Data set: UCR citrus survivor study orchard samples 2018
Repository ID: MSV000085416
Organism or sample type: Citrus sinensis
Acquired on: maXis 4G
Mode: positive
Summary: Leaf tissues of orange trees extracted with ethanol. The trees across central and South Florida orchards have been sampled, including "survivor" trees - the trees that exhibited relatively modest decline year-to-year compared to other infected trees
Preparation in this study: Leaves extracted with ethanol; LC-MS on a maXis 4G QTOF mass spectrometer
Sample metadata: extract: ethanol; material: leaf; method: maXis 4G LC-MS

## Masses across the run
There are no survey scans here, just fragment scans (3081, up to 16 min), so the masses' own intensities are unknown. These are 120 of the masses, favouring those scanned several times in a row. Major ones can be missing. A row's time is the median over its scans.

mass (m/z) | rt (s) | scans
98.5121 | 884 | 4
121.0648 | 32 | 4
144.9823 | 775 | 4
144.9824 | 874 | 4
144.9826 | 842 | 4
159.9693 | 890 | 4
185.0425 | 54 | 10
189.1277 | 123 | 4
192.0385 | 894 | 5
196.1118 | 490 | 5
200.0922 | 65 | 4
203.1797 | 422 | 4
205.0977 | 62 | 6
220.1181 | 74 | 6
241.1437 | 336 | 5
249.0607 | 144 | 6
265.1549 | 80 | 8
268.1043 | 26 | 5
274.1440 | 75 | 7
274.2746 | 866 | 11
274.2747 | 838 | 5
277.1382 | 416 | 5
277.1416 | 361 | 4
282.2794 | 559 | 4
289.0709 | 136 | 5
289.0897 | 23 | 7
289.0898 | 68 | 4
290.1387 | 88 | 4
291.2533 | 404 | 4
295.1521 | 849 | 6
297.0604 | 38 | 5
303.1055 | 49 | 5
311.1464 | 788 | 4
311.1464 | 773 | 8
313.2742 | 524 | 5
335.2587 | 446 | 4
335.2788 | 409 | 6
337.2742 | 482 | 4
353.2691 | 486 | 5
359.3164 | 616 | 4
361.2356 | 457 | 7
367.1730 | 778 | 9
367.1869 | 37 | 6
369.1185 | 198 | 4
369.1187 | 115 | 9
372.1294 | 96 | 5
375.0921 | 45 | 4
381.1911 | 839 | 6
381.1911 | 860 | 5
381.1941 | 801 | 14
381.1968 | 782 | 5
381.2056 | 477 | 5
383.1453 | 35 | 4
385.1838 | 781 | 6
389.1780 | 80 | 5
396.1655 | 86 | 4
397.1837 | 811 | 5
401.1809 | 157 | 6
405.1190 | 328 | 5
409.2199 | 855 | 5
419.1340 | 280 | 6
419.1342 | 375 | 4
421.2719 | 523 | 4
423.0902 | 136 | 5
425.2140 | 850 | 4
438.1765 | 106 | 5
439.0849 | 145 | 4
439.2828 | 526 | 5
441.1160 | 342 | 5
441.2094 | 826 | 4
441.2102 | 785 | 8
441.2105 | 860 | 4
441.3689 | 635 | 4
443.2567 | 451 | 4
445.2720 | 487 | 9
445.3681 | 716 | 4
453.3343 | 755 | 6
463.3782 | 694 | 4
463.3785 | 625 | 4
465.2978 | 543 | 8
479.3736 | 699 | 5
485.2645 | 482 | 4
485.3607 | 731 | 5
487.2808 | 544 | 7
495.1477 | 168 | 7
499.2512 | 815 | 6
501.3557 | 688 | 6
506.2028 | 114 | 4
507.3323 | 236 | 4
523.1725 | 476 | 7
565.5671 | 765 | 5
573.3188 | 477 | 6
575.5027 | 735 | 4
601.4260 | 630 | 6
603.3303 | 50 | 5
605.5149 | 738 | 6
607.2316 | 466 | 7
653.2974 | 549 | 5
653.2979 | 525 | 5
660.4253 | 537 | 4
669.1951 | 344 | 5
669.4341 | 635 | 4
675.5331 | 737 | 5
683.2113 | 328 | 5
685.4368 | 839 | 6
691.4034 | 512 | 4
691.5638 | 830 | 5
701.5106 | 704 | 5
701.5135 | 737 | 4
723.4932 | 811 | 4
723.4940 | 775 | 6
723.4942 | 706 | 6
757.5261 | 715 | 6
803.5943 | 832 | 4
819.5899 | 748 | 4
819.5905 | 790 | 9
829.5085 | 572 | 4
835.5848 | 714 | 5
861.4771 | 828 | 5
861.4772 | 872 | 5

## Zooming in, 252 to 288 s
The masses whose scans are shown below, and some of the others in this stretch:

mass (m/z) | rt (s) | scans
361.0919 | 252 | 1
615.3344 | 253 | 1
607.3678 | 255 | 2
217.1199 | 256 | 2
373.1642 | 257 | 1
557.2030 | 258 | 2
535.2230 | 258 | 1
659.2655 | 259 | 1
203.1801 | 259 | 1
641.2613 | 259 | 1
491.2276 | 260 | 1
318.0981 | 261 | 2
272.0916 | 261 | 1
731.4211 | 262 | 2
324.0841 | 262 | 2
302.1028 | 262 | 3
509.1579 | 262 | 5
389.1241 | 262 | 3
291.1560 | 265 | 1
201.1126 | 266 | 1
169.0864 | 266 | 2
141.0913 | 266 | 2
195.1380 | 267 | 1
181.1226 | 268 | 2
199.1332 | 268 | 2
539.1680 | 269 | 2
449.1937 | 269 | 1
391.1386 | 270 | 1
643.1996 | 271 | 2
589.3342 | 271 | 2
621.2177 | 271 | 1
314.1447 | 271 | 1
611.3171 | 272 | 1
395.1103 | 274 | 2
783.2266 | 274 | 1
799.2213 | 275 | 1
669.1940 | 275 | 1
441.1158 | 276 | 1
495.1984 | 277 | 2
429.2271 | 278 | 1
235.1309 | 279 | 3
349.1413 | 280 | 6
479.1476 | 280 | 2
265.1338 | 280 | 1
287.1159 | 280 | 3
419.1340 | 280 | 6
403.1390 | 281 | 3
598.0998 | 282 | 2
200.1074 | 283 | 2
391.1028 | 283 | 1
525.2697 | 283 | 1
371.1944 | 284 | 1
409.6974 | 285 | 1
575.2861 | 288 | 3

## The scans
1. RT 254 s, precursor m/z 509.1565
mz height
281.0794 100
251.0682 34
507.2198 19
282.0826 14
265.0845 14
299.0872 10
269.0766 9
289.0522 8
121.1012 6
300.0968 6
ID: Likely metal adduct ion. (p = 0.57)

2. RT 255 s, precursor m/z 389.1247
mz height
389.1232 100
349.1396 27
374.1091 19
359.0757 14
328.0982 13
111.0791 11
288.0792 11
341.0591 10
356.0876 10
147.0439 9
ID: The ion is C20H21O8+. A better scan would help confirm this.

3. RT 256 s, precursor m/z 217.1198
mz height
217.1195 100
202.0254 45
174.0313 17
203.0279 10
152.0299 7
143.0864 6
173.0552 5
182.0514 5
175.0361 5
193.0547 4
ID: The ion is C12H18NaO2+. This ion alone may not settle the call.

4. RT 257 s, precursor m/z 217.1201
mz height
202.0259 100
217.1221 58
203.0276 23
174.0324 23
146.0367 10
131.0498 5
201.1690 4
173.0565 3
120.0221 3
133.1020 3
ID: Best ion formula, uncertain: C12H18NaO2+. This ion alone may not settle the call.

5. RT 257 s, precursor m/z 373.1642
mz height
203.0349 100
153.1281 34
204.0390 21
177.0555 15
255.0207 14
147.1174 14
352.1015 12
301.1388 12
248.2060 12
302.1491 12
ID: C21H25O6+; most likely C21H24O6 as [M+H]+. No structure assigned.

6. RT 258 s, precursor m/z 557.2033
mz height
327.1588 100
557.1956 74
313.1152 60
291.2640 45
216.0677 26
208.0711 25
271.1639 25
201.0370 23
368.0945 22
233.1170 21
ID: No formula scored well. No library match.

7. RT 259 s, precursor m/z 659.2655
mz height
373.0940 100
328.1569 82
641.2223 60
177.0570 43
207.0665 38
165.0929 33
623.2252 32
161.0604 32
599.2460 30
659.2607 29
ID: Best ion formula, uncertain: C32H44NaO13+. A better scan would help confirm this.

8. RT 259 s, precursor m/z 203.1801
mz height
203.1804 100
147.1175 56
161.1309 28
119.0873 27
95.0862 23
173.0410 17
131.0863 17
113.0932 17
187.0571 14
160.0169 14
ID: Best ion formula, uncertain: C15H23+.

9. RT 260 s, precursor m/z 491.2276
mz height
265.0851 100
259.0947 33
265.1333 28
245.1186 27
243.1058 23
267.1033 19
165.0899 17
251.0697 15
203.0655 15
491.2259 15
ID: Best ion formula, uncertain: C26H35O9+. A better scan would help confirm this.

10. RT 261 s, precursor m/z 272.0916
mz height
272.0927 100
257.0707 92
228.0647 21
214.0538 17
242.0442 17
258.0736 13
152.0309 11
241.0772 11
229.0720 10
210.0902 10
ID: C15H14NO4+; most likely C15H13NO4 as [M+H]+. No structure assigned.

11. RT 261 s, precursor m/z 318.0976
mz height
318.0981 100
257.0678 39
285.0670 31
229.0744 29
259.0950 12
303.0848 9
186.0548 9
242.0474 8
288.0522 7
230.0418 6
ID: C16H16NO6+; most likely C16H15NO6 as [M+H]+. No structure assigned.

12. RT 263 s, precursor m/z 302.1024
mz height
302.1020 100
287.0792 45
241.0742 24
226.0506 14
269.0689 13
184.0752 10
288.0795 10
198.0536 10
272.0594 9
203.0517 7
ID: The ion is C16H16NO5+. A better scan would help confirm this. (p = 0.97).
Candidates for C16H15NO5 [M+H]+, with the chance of each:
Citpressine I, COc1cc(O)c2c(=O)c3ccc(O)c(OC)c3n(C)c2c1: 9%
Citrusinine I, COc1cc(O)c2c(=O)c3cccc(O)c3n(C)c2c1OC: 8%
1,5-dihydroxy-2,3-dimethoxy-10-methyl-9-acridone, COc1cc2c(c(O)c1OC)c(=O)c1cccc(O)c1n2C: 4%
grandisine I, COc1cc(O)c2c(=O)c3ccc(OC)c(O)c3n(C)c2c1: 4%
something else: 75%
Peak assignments:
302.1020 precursor
287.0792 C15H13NO5+•
269.0689 C15H11NO4+•
241.0742 C14H11NO3+•
226.0506 C13H8NO3+
184.0752 C12H10NO+

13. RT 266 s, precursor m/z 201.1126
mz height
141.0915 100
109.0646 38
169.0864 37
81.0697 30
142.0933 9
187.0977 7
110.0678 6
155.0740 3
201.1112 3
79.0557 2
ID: C10H17O4+; most likely C10H16O4 as [M+H]+. No structure assigned. (p = 0.98).
Candidates for C10H16O4 [M+H]+, with the chance of each:
dimethyl cyclohexanedicarboxylate, COC(=O)C1CCC(C(=O)OC)CC1: 21%
dimethyl cyclohexane-1,1-dicarboxylate, COC(=O)C1(C(=O)OC)CCCCC1: 8%
dimethyl (1R,2R)-cyclohexane-1,2-dicarboxylate, COC(=O)C1CCCCC1C(=O)OC: 4%
dimethyl 3-methylcyclopentane-1,1-dicarboxylate, COC(=O)C1(C(=O)OC)CCC(C)C1: 4%
something else: 63%
Peak assignments:
201.1112 precursor
169.0864 C9H13O3+
141.0915 C8H13O2+
109.0646 C7H9O+
81.0697 C6H9+

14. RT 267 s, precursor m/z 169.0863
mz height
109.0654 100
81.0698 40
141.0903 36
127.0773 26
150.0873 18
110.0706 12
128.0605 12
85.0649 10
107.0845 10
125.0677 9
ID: The ion is C9H13O3+. A better scan would help confirm this. (p = 0.98).
Peak assignments:
141.0903 C8H13O2+
109.0654 C7H9O+
85.0649 C5H9O+
81.0698 C6H9+

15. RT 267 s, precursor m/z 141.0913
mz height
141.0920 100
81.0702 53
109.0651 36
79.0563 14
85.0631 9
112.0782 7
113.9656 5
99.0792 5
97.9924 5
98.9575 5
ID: C8H13O2+; most likely C8H12O2 as [M+H]+. No structure assigned. A better scan would help confirm this. (p = 0.79).
Candidates for C8H12O2 [M+H]+, with the chance of each:
2-methoxy-3,4-dimethylcyclopent-2-en-1-one, COC1=C(C)C(C)CC1=O: 7%
methyl 3-methylcyclopentene-1-carboxylate, COC(=O)C1=CC(C)CC1: 5%
methyl (2E,5E)-hepta-2,5-dienoate, CC=CCC=CC(=O)OC: 5%
6-methoxyhepta-2,4,6-trien-3-ol, C=C(C=CC(O)=CC)OC: 4%
something else: 79%
Peak assignments:
141.0920 precursor
109.0651 C7H9O+
81.0702 C6H9+

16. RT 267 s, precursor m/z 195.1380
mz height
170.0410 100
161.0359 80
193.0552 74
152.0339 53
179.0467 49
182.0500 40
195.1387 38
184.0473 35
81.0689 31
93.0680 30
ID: Best ion formula, uncertain: C12H19O2+. Much of the strong signal is not assigned to this ion.

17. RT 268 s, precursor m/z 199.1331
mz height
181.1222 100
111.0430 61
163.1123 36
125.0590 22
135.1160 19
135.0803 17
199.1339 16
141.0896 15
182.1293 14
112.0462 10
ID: C11H19O3+; most likely C11H18O3 as [M+H]+. No structure assigned. A better scan would help confirm this. (p = 0.89).
Peak assignments:
199.1339 precursor
181.1222 C11H17O2+
163.1123 C11H15O+
135.1160 C10H15+
135.0803 C9H11O+
125.0590 C7H9O2+
111.0430 C6H7O2+

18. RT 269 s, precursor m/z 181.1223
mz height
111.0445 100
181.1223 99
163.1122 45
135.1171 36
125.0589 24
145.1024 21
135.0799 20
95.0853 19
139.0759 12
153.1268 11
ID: Appears at about the same time as scan 17, and together they fit one molecule, C11H18O3, as [M+H]+ there and [M+H-H2O]+ here. The ion is then C11H17O2+.
Peak assignments:
181.1223 precursor
163.1122 C11H15O+
153.1268 C10H17O+
139.0759 C8H11O2+
135.1171 C10H15+
135.0799 C9H11O+
125.0589 C7H9O2+
111.0445 C6H7O2+
95.0853 C7H11+

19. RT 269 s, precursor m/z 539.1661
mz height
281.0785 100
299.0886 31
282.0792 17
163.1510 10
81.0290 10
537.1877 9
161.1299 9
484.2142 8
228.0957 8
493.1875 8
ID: The ion is C30H28NaO8+. A better scan would help confirm this. (p = 0.96).
Peak assignments:
299.0886 C15H16NaO5+
281.0785 C15H14NaO4+

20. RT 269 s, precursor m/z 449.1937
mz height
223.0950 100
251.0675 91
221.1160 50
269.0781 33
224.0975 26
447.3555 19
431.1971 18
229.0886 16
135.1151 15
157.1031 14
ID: Best ion formula, uncertain: C25H30NaO6+.

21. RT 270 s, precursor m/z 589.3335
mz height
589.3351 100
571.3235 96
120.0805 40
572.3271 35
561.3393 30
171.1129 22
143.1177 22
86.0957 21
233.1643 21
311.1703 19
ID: C29H45N6O7+; most likely C29H44N6O7 as [M+H]+. No structure assigned. (p = 0.98). Likely class: Carboxylic acids and derivatives.
Peak assignments:
589.3351 precursor
571.3235 C29H43N6O6+
561.3393 C28H45N6O6+
311.1703 C14H23N4O4+
233.1643 C14H21N2O+
171.1129 C8H15N2O2+
143.1177 C7H15N2O+
120.0805 C8H10N+
86.0957 C5H12N+

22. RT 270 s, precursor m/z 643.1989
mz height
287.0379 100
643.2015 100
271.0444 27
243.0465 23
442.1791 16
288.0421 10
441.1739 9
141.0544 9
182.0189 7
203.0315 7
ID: C30H36NaO14+; most likely C30H36O14 as [M+Na]+. No structure assigned. (p = 0.91).
Candidates for C30H36O14 [M+Na]+, with the chance of each:
CC(=CCOc1c2ccoc2cc2oc(=O)ccc12)CCC(OC1OC(COC(=O)CC(=O)O)C(O)C(O)C1O)C(C)(C)O (in silico): 19%
something else: 81%
Peak assignments:
643.2015 precursor
287.0379 C9H12NaO9+
271.0444 C11H11O8+
243.0465 C8H12NaO7+
203.0315 C9H8NaO4+
141.0544 C7H9O3+

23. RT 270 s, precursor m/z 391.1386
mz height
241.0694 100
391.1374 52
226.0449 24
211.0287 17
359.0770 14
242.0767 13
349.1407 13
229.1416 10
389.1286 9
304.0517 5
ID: Best ion formula, uncertain: C20H23O8+.

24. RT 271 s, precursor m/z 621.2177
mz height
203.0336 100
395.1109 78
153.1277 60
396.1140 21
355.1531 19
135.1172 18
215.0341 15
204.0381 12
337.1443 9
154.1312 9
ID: Comes out with scan 22, and together they fit one molecule, C30H36O14, as [M+Na]+ there and [M+H]+ here. The ion is then C30H37O14+.
Peak assignments:
395.1109 C22H19O7+
355.1531 C21H23O5+
337.1443 C21H21O4+
215.0341 C12H7O4+
203.0336 C11H7O4+
153.1277 C10H17O+
135.1172 C10H15+

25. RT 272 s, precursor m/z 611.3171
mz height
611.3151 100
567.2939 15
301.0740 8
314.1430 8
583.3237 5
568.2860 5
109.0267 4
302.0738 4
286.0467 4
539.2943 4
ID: Elutes with scan 21, and the two masses fit one molecule, C29H44N6O7, as [M+H]+ there and [M+Na]+ here. The ion is then C29H44N6NaO7+.
Peak assignments:
611.3151 precursor
568.2860 C28H41N4NaO7+•
539.2943 C26H40N6NaO5+
314.1430 C10H21N5NaO5+

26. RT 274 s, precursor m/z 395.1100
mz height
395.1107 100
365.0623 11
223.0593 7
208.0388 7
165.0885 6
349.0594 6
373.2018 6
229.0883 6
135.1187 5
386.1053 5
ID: No formula scored well. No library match.

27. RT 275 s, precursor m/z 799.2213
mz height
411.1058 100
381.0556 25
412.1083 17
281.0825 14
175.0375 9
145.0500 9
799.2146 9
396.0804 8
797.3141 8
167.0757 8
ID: C40H40NaO16+; most likely C20H20O8 as [2M+Na]+. No structure assigned. (p = 0.83). Likely class: Flavonoids. This ion alone may not settle the call.
Peak assignments:
799.2146 precursor
175.0375 C8H8NaO3+
145.0500 C6H9O4+

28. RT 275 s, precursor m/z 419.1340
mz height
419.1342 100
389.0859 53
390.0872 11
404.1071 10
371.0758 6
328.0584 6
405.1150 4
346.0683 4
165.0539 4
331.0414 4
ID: [M+H]+ of C21H22O9; a weak lead is 7-Hydroxy-3,3',4',5,6,8-hexamethoxyflavone, COc1ccc(-c2oc3c(OC)c(O)c(OC)c(OC)c3c(=O)c2OC)cc1OC or something close to it. (p = 0.53). Likely class: Flavonoids.
Peak assignments:
419.1342 precursor
389.0859 C19H17O9+
371.0758 C19H15O8+
328.0584 C17H12O7+•
165.0539 C9H9O3+

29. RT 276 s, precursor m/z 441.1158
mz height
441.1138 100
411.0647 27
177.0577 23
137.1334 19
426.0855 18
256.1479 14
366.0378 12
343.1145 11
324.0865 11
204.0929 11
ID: Appears at about the same time as scan 28, and the two masses fit one molecule, C21H22O9, as [M+H]+ there and [M+Na]+ here. So this ion is probably C21H22NaO9+.

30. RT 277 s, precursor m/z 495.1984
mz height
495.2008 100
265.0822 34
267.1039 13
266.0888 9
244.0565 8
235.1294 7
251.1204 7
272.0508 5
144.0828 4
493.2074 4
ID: Best ion formula, uncertain: C26H32NaO8+. A better scan would help confirm this.

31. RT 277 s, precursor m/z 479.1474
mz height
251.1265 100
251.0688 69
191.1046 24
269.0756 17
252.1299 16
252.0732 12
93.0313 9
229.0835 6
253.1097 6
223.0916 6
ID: Best ion formula, uncertain: C28H24NaO6+. A better scan would help confirm this.

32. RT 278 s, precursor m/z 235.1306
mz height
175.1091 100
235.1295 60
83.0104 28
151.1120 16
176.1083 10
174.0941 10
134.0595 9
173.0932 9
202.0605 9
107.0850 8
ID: The ion is C12H20NaO3+. (p = 0.93).
Candidates for C12H20O3 [M+Na]+, with the chance of each:
(6-hydroxy-2,6-dimethylocta-2,7-dien-4-yl) acetate, C=CC(C)(O)CC(C=C(C)C)OC(C)=O: 7%
(5-hydroxy-2-methyl-5-prop-1-en-2-ylcyclohexyl) acetate, C=C(C)C1(O)CCC(C)C(OC(C)=O)C1: 5%
something else: 88%
Peak assignments:
235.1295 precursor
175.1091 C10H16NaO+
173.0932 C10H14NaO+
151.1120 C10H15O+
107.0850 C8H11+
83.0104 C2H4NaO2+

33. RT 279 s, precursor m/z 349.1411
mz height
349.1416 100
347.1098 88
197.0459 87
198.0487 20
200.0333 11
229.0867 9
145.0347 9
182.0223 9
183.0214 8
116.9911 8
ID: Best ion formula, uncertain: C20H22NaO4+. This ion alone may not settle the call. Much of the strong signal is not assigned to this ion.

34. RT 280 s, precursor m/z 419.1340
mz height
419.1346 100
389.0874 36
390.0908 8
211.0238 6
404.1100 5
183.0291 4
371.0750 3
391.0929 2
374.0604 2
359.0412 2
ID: [M+H]+ of C21H22O9; a weak lead is 7-Hydroxy-3,3',4',5,6,8-hexamethoxyflavone, COc1ccc(-c2oc3c(OC)c(O)c(OC)c(OC)c3c(=O)c2OC)cc1OC or something close to it. (p = 0.52). Likely class: Flavonoids.
Peak assignments:
419.1346 precursor
404.1100 C20H20O9+•
389.0874 C19H17O9+
371.0750 C19H15O8+
211.0238 C9H7O6+
183.0291 C8H7O5+

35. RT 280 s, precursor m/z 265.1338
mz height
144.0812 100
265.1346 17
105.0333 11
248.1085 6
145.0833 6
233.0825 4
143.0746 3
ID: [M+H]+ of C17H16N2O, probably N-[2-(1H-indol-3-yl)ethyl]benzamide, O=C(NCCc1c[nH]c2ccccc12)c1ccccc1. (p = 0.73). Likely class: Indoles and derivatives.
Candidates for C17H16N2O [M+H]+, with the chance of each:
N-[2-(1H-indol-3-yl)ethyl]benzamide, O=C(NCCc1c[nH]c2ccccc12)c1ccccc1: 73%
something else: 27%
Peak assignments:
265.1346 precursor
144.0812 C10H10N+ from *CCc1c[nH]c2ccccc12
105.0333 C7H5O+ benzoyl

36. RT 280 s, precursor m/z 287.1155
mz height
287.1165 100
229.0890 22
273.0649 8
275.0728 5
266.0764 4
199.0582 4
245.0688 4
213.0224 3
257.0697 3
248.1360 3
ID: Appears at about the same time as scan 35, and the two masses fit one molecule, C17H16N2O, as [M+H]+ there and [M+Na]+ here. The ion is then C17H16N2NaO+.

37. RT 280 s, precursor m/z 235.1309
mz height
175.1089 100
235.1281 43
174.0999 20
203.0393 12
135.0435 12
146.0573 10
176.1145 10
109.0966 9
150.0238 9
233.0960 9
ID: Best ion formula, uncertain: C12H20NaO3+. (p = 0.73).
Peak assignments:
235.1281 precursor
175.1089 C10H16NaO+

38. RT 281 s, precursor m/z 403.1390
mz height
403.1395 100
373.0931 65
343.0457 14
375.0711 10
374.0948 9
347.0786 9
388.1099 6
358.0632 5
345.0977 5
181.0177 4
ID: C21H23O8+; most likely C21H22O8 as [M+H]+. No structure assigned.

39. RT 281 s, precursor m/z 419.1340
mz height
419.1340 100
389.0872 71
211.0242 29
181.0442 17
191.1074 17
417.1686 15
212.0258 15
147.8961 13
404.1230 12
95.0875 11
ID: C21H23O9+; most likely C21H22O9 as [M+H]+. No structure assigned.

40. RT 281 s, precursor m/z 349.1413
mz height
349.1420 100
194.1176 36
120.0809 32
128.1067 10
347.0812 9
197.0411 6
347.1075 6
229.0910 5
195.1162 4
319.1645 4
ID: Small ions: 128.1067 C7H14NO+, 120.0809 C8H10N+. No formula scored well. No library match.

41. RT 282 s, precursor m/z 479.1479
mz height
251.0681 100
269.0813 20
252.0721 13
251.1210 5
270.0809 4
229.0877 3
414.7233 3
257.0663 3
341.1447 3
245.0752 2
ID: Best ion formula, uncertain: C28H24NaO6+. A better scan would help confirm this. (p = 0.86).
Peak assignments:
269.0813 C16H13O4+
251.0681 C14H12NaO3+

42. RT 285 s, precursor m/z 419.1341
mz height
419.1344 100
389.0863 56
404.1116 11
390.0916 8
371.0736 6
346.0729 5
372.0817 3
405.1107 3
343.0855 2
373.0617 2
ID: C21H23O9+; most likely C21H22O9 as [M+H]+. No structure assigned. (p = 0.83). Likely class: Flavonoids. A better scan would help confirm this.
Candidates for C21H22O9 [M+H]+, with the chance of each:
Natsudaidain, COc1ccc(-c2oc3c(OC)c(OC)c(OC)c(OC)c3c(=O)c2O)cc1OC: 6%
8-Hydroxy-3,5,7,3',4',5'-hexamethoxyflavone, COc1cc(-c2oc3c(O)c(OC)cc(OC)c3c(=O)c2OC)cc(OC)c1OC: 4%
Gardenin A, COc1cc(-c2cc(=O)c3c(O)c(OC)c(OC)c(OC)c3o2)cc(OC)c1OC: 3%
something else: 87%
Peak assignments:
419.1344 precursor
389.0863 C19H17O9+

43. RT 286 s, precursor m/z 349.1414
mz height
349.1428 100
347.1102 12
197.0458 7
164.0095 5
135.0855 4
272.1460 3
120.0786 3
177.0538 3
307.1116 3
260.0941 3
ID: Best ion formula, uncertain: C20H22NaO4+. This ion alone may not settle the call.

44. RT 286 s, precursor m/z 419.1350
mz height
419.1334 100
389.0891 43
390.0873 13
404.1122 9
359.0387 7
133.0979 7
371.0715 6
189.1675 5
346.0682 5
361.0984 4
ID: Best ion formula, uncertain: C21H23O9+.

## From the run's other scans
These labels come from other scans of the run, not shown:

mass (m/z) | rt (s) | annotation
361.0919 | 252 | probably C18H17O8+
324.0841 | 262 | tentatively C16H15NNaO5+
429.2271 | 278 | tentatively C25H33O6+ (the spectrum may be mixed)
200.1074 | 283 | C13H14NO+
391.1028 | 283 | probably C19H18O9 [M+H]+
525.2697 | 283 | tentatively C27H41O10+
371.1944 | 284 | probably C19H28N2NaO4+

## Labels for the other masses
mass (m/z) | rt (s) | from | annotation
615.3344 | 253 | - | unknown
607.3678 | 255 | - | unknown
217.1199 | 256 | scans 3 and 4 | probably C12H18NaO2+
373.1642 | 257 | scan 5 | probably C21H24O6 [M+H]+
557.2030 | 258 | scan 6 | unknown
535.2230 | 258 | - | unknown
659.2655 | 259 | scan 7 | tentatively C32H44NaO13+
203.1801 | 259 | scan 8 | tentatively C15H23+
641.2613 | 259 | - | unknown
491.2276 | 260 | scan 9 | tentatively C26H35O9+
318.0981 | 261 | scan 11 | probably C16H15NO6 [M+H]+
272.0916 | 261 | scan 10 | probably C15H13NO4 [M+H]+
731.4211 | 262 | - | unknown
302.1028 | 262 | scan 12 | probably C16H16NO5+
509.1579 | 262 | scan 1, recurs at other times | probably a metal adduct ion (perhaps background, or a peak's tail)
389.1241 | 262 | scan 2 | probably C20H21O8+
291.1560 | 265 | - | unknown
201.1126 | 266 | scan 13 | probably C10H16O4 [M+H]+
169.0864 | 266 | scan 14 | probably C9H13O3+
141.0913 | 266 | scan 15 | probably C8H12O2 [M+H]+
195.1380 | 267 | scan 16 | tentatively C12H19O2+ (the spectrum may be mixed)
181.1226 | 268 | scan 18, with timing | probably [M+H-H2O]+ of the molecule that gives 199.1332 (C11H18O3)
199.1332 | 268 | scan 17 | probably C11H18O3 [M+H]+
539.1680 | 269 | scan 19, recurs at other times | probably C30H28NaO8+ (perhaps background, or a peak's tail)
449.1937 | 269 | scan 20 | tentatively C25H30NaO6+
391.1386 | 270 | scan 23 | tentatively C20H23O8+
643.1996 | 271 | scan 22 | probably C30H36O14 [M+Na]+
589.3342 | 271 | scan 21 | probably C29H44N6O7 [M+H]+
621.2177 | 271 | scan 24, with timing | probably [M+H]+ of the molecule that gives 643.1996 (C30H36O14)
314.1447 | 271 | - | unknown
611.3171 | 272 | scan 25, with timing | probably [M+Na]+ of the molecule that gives 589.3342 (C29H44N6O7)
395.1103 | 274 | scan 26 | unknown
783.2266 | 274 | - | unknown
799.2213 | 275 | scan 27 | probably C20H20O8 [2M+Na]+
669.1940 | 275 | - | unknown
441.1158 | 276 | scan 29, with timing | probably [M+Na]+ of the molecule that gives 419.1340 (tentatively 7-Hydroxy-3,3',4',5,6,8-hexamethoxyflavone or an isomer)
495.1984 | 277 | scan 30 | tentatively C26H32NaO8+
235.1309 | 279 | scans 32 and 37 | C12H20NaO3+
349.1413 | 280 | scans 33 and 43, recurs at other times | tentatively C20H22NaO4+ (the spectrum may be mixed) (perhaps background, or a peak's tail)
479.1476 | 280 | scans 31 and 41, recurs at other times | tentatively C28H24NaO6+ (perhaps background, or a peak's tail)
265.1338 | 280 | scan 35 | likely N-[2-(1H-indol-3-yl)ethyl]benzamide, C17H16N2O [M+H]+
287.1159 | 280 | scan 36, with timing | probably [M+Na]+ of the molecule that gives 265.1338 (likely N-[2-(1H-indol-3-yl)ethyl]benzamide)
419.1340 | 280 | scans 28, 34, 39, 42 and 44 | tentatively 7-Hydroxy-3,3',4',5,6,8-hexamethoxyflavone or an isomer, C21H22O9 [M+H]+
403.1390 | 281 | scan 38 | probably C21H22O8 [M+H]+
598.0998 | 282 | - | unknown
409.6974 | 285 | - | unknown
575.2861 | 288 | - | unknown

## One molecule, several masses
- At 268 s, 2 masses probably come from one molecule, C11H18O3: 199.1332 [M+H]+ and 181.1226 [M+H-H2O]+.
- At 271 s, 2 masses probably come from one molecule, C30H36O14: 643.1996 [M+Na]+ and 621.2177 [M+H]+.
- At 271 s, 2 masses probably come from one molecule, C29H44N6O7: 589.3342 [M+H]+ and 611.3171 [M+Na]+.
- At 280 s, 2 masses probably come from one molecule, likely N-[2-(1H-indol-3-yl)ethyl]benzamide (C17H16N2O): 265.1338 [M+H]+ and 287.1159 [M+Na]+.
- At 280 s, 2 masses probably come from one molecule, tentatively 7-Hydroxy-3,3',4',5,6,8-hexamethoxyflavone or an isomer (C21H22O9): 419.1340 [M+H]+ and 441.1158 [M+Na]+.